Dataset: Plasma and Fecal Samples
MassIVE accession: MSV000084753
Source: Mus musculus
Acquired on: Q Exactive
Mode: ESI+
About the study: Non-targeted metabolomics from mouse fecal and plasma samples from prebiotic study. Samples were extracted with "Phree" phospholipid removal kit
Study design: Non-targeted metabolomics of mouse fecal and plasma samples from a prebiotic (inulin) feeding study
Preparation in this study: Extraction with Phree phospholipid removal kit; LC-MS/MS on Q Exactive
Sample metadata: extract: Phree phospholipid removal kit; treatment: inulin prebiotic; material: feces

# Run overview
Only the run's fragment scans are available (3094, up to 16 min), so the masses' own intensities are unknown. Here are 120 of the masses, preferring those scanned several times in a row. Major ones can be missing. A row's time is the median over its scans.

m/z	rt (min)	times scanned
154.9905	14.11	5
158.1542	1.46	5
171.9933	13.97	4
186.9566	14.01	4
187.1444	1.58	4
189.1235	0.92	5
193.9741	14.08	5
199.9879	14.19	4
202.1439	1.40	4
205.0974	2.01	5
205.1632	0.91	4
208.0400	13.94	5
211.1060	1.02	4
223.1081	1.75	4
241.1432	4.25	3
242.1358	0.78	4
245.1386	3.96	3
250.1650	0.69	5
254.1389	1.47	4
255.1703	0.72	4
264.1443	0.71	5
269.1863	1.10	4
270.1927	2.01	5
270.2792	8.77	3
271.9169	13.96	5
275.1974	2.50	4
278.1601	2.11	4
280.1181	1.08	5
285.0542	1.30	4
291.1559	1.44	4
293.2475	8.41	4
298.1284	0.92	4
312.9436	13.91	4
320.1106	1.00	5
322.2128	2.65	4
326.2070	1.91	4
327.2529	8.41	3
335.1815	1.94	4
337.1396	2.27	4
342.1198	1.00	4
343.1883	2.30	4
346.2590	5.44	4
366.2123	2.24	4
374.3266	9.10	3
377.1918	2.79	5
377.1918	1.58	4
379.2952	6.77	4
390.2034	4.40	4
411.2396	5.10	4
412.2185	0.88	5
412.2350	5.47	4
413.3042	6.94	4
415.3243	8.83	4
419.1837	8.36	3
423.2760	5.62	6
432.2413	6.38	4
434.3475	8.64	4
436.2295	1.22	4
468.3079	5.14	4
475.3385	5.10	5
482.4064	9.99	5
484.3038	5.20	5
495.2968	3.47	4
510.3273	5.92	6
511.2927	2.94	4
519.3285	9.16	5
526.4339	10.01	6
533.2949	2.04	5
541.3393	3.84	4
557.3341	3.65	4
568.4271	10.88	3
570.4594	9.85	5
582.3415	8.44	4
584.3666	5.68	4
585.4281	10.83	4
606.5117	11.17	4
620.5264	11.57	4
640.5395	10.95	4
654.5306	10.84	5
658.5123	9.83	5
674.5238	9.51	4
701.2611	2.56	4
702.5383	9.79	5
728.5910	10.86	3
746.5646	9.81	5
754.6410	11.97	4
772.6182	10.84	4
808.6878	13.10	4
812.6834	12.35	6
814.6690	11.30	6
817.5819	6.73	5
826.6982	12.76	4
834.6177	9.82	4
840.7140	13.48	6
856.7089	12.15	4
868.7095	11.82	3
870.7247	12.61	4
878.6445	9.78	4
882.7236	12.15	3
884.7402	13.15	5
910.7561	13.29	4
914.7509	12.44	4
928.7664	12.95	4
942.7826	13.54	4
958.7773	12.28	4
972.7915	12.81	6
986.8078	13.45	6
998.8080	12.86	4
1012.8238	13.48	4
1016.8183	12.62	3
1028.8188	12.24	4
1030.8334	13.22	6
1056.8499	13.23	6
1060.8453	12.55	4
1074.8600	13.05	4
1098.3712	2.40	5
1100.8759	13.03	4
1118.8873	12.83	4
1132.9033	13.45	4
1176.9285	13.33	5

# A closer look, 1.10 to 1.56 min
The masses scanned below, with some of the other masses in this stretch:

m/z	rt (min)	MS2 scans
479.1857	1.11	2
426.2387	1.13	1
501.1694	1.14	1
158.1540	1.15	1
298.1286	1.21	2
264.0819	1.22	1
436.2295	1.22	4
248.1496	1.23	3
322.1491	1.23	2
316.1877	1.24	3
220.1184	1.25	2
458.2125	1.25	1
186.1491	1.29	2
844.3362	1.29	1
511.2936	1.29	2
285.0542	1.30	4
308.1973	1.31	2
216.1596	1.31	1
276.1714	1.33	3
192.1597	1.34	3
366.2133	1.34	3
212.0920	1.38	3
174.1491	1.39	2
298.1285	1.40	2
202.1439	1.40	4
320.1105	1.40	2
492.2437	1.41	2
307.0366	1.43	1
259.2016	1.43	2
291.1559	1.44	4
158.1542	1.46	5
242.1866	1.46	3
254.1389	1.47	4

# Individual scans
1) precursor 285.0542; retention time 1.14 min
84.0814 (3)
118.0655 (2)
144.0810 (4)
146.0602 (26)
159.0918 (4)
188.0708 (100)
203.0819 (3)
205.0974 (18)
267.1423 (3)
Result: Likely 3-(1H-indol-3-yl)-2-(sulfoamino)propanoic acid, O=C(O)C(Cc1c[nH]c2ccccc12)NS(=O)(=O)O (C11H12N2O5S, [M+H]+). Confidence 0.74.
Candidates for C11H12N2O5S [M+H]+, with the chance of each: 3-(1H-indol-3-yl)-2-(sulfoamino)propanoic acid, O=C(O)C(Cc1c[nH]c2ccccc12)NS(=O)(=O)O 74%; something else 26%
Peak assignments: 205.0974 = C11H13N2O2+ loss of SO3; 188.0708 = C11H10NO2+ loss of H3NO3S; 159.0918 = C10H11N2+ tryptophan immonium; 146.0602 = C9H8NO+

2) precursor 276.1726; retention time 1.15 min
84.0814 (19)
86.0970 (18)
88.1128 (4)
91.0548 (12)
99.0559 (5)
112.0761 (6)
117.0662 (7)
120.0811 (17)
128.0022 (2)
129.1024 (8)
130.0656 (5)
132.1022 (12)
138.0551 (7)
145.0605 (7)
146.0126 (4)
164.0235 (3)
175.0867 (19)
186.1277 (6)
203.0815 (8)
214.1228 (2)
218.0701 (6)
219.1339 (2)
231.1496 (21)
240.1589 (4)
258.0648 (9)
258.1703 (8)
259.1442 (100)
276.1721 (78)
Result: The ion is C15H22N3O2+. Confidence 1.00. Class: Carboxylic acids and derivatives.
Candidates for C15H21N3O2 [M+H]+, with the chance of each: 3-(4-aminobutyl)-6-benzylpiperazine-2,5-dione, NCCCCC1NC(=O)C(Cc2ccccc2)NC1=O 41%; something else 59%
Peak assignments: 276.1721 = precursor; 259.1442 = C15H19N2O2+ loss of NH3; 231.1496 = C14H19N2O+ loss of CH3NO; 203.0815 = C11H11N2O2+ loss of C4H11N; 186.1277 = C13H16N+ loss of C2H6N2O2; 175.0867 = C10H11N2O+; 138.0551 = C7H8NO2+; 132.1022 = C6H14NO2+; 130.0656 = C9H8N+; 129.1024 = C6H13N2O+; 120.0811 = C8H10N+; 117.0662 = C4H9N2O2+; 112.0761 = C6H10NO+; 99.0559 = C4H7N2O+; 91.0548 = C7H7+; 86.0970 = C5H12N+; 84.0814 = C5H10N+

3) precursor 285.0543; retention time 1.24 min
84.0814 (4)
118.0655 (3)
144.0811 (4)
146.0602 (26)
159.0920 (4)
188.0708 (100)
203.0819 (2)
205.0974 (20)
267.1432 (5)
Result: Likely 3-(1H-indol-3-yl)-2-(sulfoamino)propanoic acid, O=C(O)C(Cc1c[nH]c2ccccc12)NS(=O)(=O)O (C11H12N2O5S, [M+H]+). Confidence 0.74.
Candidates for C11H12N2O5S [M+H]+, with the chance of each: 3-(1H-indol-3-yl)-2-(sulfoamino)propanoic acid, O=C(O)C(Cc1c[nH]c2ccccc12)NS(=O)(=O)O 74%; something else 26%
Peak assignments: 205.0974 = C11H13N2O2+ loss of SO3; 188.0708 = C11H10NO2+ loss of H3NO3S; 159.0920 = C10H11N2+ tryptophan immonium; 146.0602 = C9H8NO+

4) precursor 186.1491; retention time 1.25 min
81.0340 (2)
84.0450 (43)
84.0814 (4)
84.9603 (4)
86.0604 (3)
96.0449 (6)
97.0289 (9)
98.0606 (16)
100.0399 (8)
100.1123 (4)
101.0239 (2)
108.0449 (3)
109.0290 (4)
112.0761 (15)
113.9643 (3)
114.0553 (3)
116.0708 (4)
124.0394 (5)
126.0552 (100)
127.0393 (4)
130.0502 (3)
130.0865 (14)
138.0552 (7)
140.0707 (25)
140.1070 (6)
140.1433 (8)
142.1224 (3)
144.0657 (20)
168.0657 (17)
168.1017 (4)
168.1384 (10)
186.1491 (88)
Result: C10H20NO2+; most likely C10H19NO2 as [M+H]+. No structure assigned.

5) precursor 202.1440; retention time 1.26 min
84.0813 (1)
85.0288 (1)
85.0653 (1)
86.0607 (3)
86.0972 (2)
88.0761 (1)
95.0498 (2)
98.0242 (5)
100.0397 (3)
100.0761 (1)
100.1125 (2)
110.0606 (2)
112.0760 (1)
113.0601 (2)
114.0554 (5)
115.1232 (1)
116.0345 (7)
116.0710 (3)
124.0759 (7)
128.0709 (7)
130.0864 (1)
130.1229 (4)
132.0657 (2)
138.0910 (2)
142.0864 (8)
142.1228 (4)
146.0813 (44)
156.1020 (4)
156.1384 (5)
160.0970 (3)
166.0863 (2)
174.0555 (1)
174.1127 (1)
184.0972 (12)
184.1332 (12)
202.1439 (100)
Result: The ion is C10H20NO3+. Confidence 0.99.
Peak assignments: 202.1439 = precursor; 184.1332 = C10H18NO2+ loss of H2O; 160.0970 = C7H14NO3+ loss of C3H6; 156.1384 = C9H18NO+ loss of CH2O2; 156.1020 = C8H14NO2+ loss of C2H6O; 146.0813 = C6H12NO3+ loss of C4H8; 142.1228 = C8H16NO+ loss of C2H4O2; 142.0864 = C7H12NO2+ loss of C3H8O; 132.0657 = C5H10NO3+ loss of C5H10; 130.1229 = C7H16NO+ loss of C3H4O2; 128.0709 = C6H10NO2+ loss of C4H10O; 124.0759 = C7H10NO+; 116.0710 = C5H10NO2+ loss of C5H10O; 116.0345 = C4H6NO3+ loss of C6H14; 114.0554 = C5H8NO2+ loss of C5H12O; 110.0606 = C6H8NO+; 100.1125 = C6H14N+; 100.0397 = C4H6NO2+; 98.0242 = C4H4NO2+; 95.0498 = C6H7O+; 86.0972 = C5H12N+; 86.0607 = C4H8NO+

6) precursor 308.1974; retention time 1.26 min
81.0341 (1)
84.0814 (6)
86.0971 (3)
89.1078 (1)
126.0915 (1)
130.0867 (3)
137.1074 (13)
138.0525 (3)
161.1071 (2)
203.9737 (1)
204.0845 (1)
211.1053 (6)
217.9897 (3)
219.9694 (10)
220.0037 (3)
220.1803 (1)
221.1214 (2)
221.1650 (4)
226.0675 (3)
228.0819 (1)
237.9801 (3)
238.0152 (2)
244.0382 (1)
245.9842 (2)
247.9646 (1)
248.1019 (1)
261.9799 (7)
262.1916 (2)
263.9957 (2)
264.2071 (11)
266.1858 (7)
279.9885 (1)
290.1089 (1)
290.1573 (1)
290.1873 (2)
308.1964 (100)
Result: C16H26N3O3+; most likely C16H25N3O3 as [M+H]+. No structure assigned. Confidence 0.87.
Candidates for C16H25N3O3 [M+H]+, with the chance of each: CC(=O)NC(CCCCNCCCc1cccnc1)C(=O)O (in silico) 14%; something else 86%
Peak assignments: 308.1964 = precursor; 290.1873 = C16H24N3O2+ loss of H2O; 266.1858 = C14H24N3O2+ loss of C2H2O; 264.2071 = C15H26N3O+ loss of CO2; 262.1916 = C15H24N3O+ loss of CH2O2; 221.1650 = C13H21N2O+ loss of C3H5NO2; 220.1803 = C13H22N3+ loss of C3H4O3; 161.1071 = C10H13N2+; 137.1074 = C8H13N2+; 130.0867 = C6H12NO2+; 126.0915 = C7H12NO+; 89.1078 = C4H13N2+; 86.0971 = C5H12N+; 84.0814 = C5H10N+; 81.0341 = C5H5O+

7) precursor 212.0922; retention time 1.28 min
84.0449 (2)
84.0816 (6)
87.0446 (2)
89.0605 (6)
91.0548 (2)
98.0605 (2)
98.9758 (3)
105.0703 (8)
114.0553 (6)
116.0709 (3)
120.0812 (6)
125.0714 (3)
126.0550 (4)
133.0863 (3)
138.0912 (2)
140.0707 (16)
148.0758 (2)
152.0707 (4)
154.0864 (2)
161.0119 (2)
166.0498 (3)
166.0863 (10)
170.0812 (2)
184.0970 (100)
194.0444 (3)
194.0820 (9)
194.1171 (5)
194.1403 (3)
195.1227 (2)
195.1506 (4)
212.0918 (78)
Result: C10H14NO4+; most likely C10H13NO4 as [M+H]+. No structure assigned. Confidence 0.71.
Peak assignments: 212.0918 = precursor; 194.0820 = C10H12NO3+ loss of H2O; 184.0970 = C9H14NO3+ loss of CO; 166.0863 = C9H12NO2+ loss of CH2O2; 140.0707 = C7H10NO2+ loss of C3H4O2; 126.0550 = C6H8NO2+ loss of C4H6O2; 120.0812 = C8H10N+ loss of C2H4O4; 114.0553 = C5H8NO2+ loss of C5H6O2; 105.0703 = C8H9+; 89.0605 = C4H9O2+; 84.0816 = C5H10N+

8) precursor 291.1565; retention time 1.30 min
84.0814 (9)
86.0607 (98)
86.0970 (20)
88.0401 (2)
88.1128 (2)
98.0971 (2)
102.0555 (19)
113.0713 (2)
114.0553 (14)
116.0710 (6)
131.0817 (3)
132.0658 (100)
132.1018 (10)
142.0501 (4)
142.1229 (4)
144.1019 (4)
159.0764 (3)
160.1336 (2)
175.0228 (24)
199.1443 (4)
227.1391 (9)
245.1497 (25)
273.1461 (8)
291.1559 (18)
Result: C12H23N2O6+; most likely C12H22N2O6 as [M+H]+. No structure assigned. Confidence 0.99. Class: Carboxylic acids and derivatives.
Candidates for C12H22N2O6 [M+H]+, with the chance of each: CCC(C)C(NC(=O)CNC(C(=O)O)C(C)O)C(=O)O (in silico) 7%; CC(C)CC(NC(=O)CNC(C(=O)O)C(C)O)C(=O)O (in silico) 6%; something else 87%
Peak assignments: 291.1559 = precursor; 273.1461 = C12H21N2O5+ loss of H2O; 245.1497 = C11H21N2O4+ loss of CH2O2; 227.1391 = C11H19N2O3+ loss of CH2O2 + H2O; 144.1019 = C7H14NO2+; 142.0501 = C6H8NO3+; 132.1018 = C6H14NO2+; 132.0658 = C5H10NO3+; 116.0710 = C5H10NO2+; 114.0553 = C5H8NO2+; 102.0555 = C4H8NO2+; 86.0970 = C5H12N+; 86.0607 = C4H8NO+; 84.0814 = C5H10N+

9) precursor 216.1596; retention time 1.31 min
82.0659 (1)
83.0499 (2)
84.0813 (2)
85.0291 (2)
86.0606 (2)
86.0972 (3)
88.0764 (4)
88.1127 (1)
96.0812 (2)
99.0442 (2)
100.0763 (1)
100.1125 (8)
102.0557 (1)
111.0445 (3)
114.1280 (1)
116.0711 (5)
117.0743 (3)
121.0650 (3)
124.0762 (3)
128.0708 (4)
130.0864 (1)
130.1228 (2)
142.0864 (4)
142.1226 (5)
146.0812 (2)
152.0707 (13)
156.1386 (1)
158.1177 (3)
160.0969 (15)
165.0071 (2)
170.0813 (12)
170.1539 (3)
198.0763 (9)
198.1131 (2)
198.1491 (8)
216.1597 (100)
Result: C11H22NO3+; most likely C11H21NO3 as [M+H]+. No structure assigned. Confidence 0.73.
Peak assignments: 216.1597 = precursor; 198.1491 = C11H20NO2+ loss of H2O; 170.1539 = C10H20NO+ loss of CH2O2; 160.0969 = C7H14NO3+ loss of C4H8; 158.1177 = C8H16NO2+ loss of C3H6O; 156.1386 = C9H18NO+ loss of C2H4O2; 146.0812 = C6H12NO3+ loss of C5H10; 142.1226 = C8H16NO+ loss of C3H6O2; 142.0864 = C7H12NO2+ loss of C4H10O; 130.1228 = C7H16NO+ loss of C4H6O2; 130.0864 = C6H12NO2+ loss of C5H10O; 128.0708 = C6H10NO2+ loss of C5H12O; 121.0650 = C8H9O+; 116.0711 = C5H10NO2+; 114.1280 = C7H16N+; 111.0445 = C6H7O2+; 102.0557 = C4H8NO2+; 100.1125 = C6H14N+; 100.0763 = C5H10NO+; 99.0442 = C5H7O2+; 96.0812 = C6H10N+; 88.1127 = C5H14N+; 88.0764 = C4H10NO+; 86.0972 = C5H12N+; 86.0606 = C4H8NO+; 85.0291 = C4H5O2+; 84.0813 = C5H10N+; 83.0499 = C5H7O+; 82.0659 = C5H8N+

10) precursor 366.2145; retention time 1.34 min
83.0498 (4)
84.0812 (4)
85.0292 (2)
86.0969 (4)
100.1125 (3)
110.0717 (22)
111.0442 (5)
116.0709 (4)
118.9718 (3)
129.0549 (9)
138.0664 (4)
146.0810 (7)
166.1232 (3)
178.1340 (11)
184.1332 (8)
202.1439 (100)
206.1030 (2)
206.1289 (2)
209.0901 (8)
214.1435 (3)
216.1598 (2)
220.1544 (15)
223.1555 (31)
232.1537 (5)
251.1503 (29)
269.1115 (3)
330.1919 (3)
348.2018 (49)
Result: Small ions: 146.0810 C6H12NO3+, 129.0549 C6H9O3+, 111.0442 C6H7O2+.

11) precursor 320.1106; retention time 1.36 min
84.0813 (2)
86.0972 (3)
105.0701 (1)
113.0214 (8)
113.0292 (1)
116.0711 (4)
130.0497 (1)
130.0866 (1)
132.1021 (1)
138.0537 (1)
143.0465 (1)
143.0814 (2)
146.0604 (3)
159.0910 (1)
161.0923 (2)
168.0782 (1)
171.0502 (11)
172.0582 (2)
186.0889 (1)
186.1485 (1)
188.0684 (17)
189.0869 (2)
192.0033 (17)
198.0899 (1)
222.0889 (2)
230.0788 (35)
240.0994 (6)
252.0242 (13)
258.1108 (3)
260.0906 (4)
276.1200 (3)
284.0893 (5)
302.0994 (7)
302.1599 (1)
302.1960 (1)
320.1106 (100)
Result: Tentatively O=C(O)C(Cc1ccccc1)NCC(=O)C(O)C(O)CO (C14H19NO6, [M+Na]+). Confidence 0.66. Class: Carboxylic acids and derivatives.
Candidates for C14H19NO6 [M+Na]+, with the chance of each: O=C(O)C(Cc1ccccc1)NCC(=O)C(O)C(O)CO 66%; O=C(O)C(Cc1ccccc1)NC1OC(CO)C(O)C1O 3%; O=C(O)C(Cc1ccccc1)NCC1(O)OCC(O)C1O 3%; something else 28%
Peak assignments: 320.1106 = precursor; 302.0994 = C14H17NNaO5+ loss of H2O; 276.1200 = C13H19NNaO4+ loss of CO2; 260.0906 = C12H15NNaO4+ loss of C2H4O2; 258.1108 = C13H17NNaO3+ loss of CH2O3; 240.0994 = C13H15NNaO2+ loss of CH4O4; 230.0788 = C11H13NNaO3+ loss of C3H6O3; 192.0033 = C7H5NaO5+•; 188.0684 = C9H11NNaO2+; 172.0582 = C5H11NNaO4+; 146.0604 = C9H8NO+; 116.0711 = C5H10NO2+; 113.0214 = C3H6NaO3+; 86.0972 = C5H12N+; 84.0813 = C5H10N+

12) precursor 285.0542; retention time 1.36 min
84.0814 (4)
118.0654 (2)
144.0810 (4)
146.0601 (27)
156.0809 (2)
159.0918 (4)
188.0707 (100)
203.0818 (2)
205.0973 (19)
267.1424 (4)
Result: Likely 3-(1H-indol-3-yl)-2-(sulfoamino)propanoic acid, O=C(O)C(Cc1c[nH]c2ccccc12)NS(=O)(=O)O (C11H12N2O5S, [M+H]+). Confidence 0.74.
Candidates for C11H12N2O5S [M+H]+, with the chance of each: 3-(1H-indol-3-yl)-2-(sulfoamino)propanoic acid, O=C(O)C(Cc1c[nH]c2ccccc12)NS(=O)(=O)O 74%; something else 26%
Peak assignments: 205.0973 = C11H13N2O2+ loss of SO3; 188.0707 = C11H10NO2+ loss of H3NO3S; 146.0601 = C9H8NO+

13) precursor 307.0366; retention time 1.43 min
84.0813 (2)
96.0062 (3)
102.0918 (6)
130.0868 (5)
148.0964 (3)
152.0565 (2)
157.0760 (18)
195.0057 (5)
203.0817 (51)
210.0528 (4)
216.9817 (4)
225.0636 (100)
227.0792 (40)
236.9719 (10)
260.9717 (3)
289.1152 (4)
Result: C11H12N2NaO5S+; most likely C11H12N2O5S as [M+Na]+. No structure assigned. Another ion of the same compound would help confirm this. Confidence 0.70.
Peak assignments: 227.0792 = C11H12N2NaO2+ loss of SO3; 225.0636 = C11H10N2NaO2+ loss of H2O3S; 210.0528 = C11H9NNaO2+ loss of H3NO3S; 203.0817 = C11H11N2O2+; 157.0760 = C10H9N2+

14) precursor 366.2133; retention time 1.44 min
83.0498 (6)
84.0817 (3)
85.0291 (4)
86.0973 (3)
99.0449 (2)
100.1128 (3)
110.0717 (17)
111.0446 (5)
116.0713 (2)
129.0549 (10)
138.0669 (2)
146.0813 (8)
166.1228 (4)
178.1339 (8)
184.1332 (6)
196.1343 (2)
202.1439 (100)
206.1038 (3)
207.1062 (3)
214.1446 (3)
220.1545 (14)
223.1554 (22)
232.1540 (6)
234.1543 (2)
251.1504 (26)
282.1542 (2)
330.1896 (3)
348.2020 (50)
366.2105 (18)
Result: Ranked ion formulas (unconfirmed): C16H32NO8+, score 0.48. Small ions: 146.0813 C6H12NO3+, 129.0549 C6H9O3+, 111.0446 C6H7O2+, 83.0498 C5H7O+.

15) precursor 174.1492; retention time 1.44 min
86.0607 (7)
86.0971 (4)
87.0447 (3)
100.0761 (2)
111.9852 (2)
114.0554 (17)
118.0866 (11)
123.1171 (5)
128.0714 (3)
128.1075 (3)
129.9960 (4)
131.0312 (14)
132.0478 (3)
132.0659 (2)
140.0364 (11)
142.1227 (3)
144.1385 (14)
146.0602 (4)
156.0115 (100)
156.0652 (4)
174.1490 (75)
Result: C9H20NO2+; most likely C9H19NO2 as [M+H]+. No structure assigned.

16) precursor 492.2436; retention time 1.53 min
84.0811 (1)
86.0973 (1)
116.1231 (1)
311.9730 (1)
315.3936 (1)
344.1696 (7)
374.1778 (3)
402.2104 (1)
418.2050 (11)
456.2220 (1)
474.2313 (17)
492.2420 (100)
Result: Ranked ion formulas (unconfirmed): C26H38NO6S+, score 0.17. Small ions: 86.0973 C5H12N+.

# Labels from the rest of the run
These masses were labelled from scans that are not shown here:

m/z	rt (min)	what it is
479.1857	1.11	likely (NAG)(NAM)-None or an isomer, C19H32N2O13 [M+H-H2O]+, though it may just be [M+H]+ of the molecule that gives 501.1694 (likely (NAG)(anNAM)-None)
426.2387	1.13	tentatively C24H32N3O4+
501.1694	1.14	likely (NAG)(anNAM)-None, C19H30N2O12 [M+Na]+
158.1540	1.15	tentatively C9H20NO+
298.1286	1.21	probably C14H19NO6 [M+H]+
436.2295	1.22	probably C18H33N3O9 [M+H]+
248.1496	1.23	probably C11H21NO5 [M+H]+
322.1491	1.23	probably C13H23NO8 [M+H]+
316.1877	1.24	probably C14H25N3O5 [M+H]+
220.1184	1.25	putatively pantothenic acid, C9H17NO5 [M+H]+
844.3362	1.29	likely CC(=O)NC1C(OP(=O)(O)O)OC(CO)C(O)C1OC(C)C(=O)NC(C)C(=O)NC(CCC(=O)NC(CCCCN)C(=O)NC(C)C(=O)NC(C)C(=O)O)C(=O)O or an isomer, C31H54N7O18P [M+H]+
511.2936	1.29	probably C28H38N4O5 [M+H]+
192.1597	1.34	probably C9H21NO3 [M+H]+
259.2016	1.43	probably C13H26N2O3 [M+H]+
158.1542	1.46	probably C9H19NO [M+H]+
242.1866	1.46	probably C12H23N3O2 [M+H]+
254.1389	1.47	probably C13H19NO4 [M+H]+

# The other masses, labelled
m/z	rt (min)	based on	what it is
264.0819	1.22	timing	probably [M+2Na-H]+ of the molecule that gives 220.1184 (putatively pantothenic acid)
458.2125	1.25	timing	probably [M+Na]+ of the molecule that gives 436.2295 (C18H33N3O9)
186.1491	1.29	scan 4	probably C10H19NO2 [M+H]+
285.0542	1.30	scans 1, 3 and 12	likely 3-(1H-indol-3-yl)-2-(sulfoamino)propanoic acid, C11H12N2O5S [M+H]+
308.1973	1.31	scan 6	probably C16H25N3O3 [M+H]+
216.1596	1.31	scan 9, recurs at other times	probably C11H21NO3 [M+H]+ (perhaps background, or a peak's tail)
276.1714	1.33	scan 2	C15H22N3O2+
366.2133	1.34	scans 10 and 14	unlabelled
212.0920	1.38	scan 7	probably C10H13NO4 [M+H]+
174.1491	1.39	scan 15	probably C9H19NO2 [M+H]+
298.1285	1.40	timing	probably [M+H]+ of the molecule that gives 320.1105 (tentatively O=C(O)C(Cc1ccccc1)NCC(=O)C(O)C(O)CO)
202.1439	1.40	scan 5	C10H20NO3+
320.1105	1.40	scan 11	tentatively O=C(O)C(Cc1ccccc1)NCC(=O)C(O)C(O)CO, C14H19NO6 [M+Na]+
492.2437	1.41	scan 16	unlabelled
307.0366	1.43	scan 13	probably C11H12N2O5S [M+Na]+
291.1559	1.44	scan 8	probably C12H22N2O6 [M+H]+

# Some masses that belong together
- At 1.22 min, 2 masses probably come from one molecule, C18H33N3O9: 436.2295 [M+H]+ and 458.2125 [M+Na]+.
- At 1.25 min, 2 masses probably come from one molecule, putatively pantothenic acid (C9H17NO5): 220.1184 [M+H]+ and 264.0819 [M+2Na-H]+.
- At 1.40 min, 2 masses probably come from one molecule, tentatively O=C(O)C(Cc1ccccc1)NCC(=O)C(O)C(O)CO (C14H19NO6): 320.1105 [M+Na]+ and 298.1285 [M+H]+.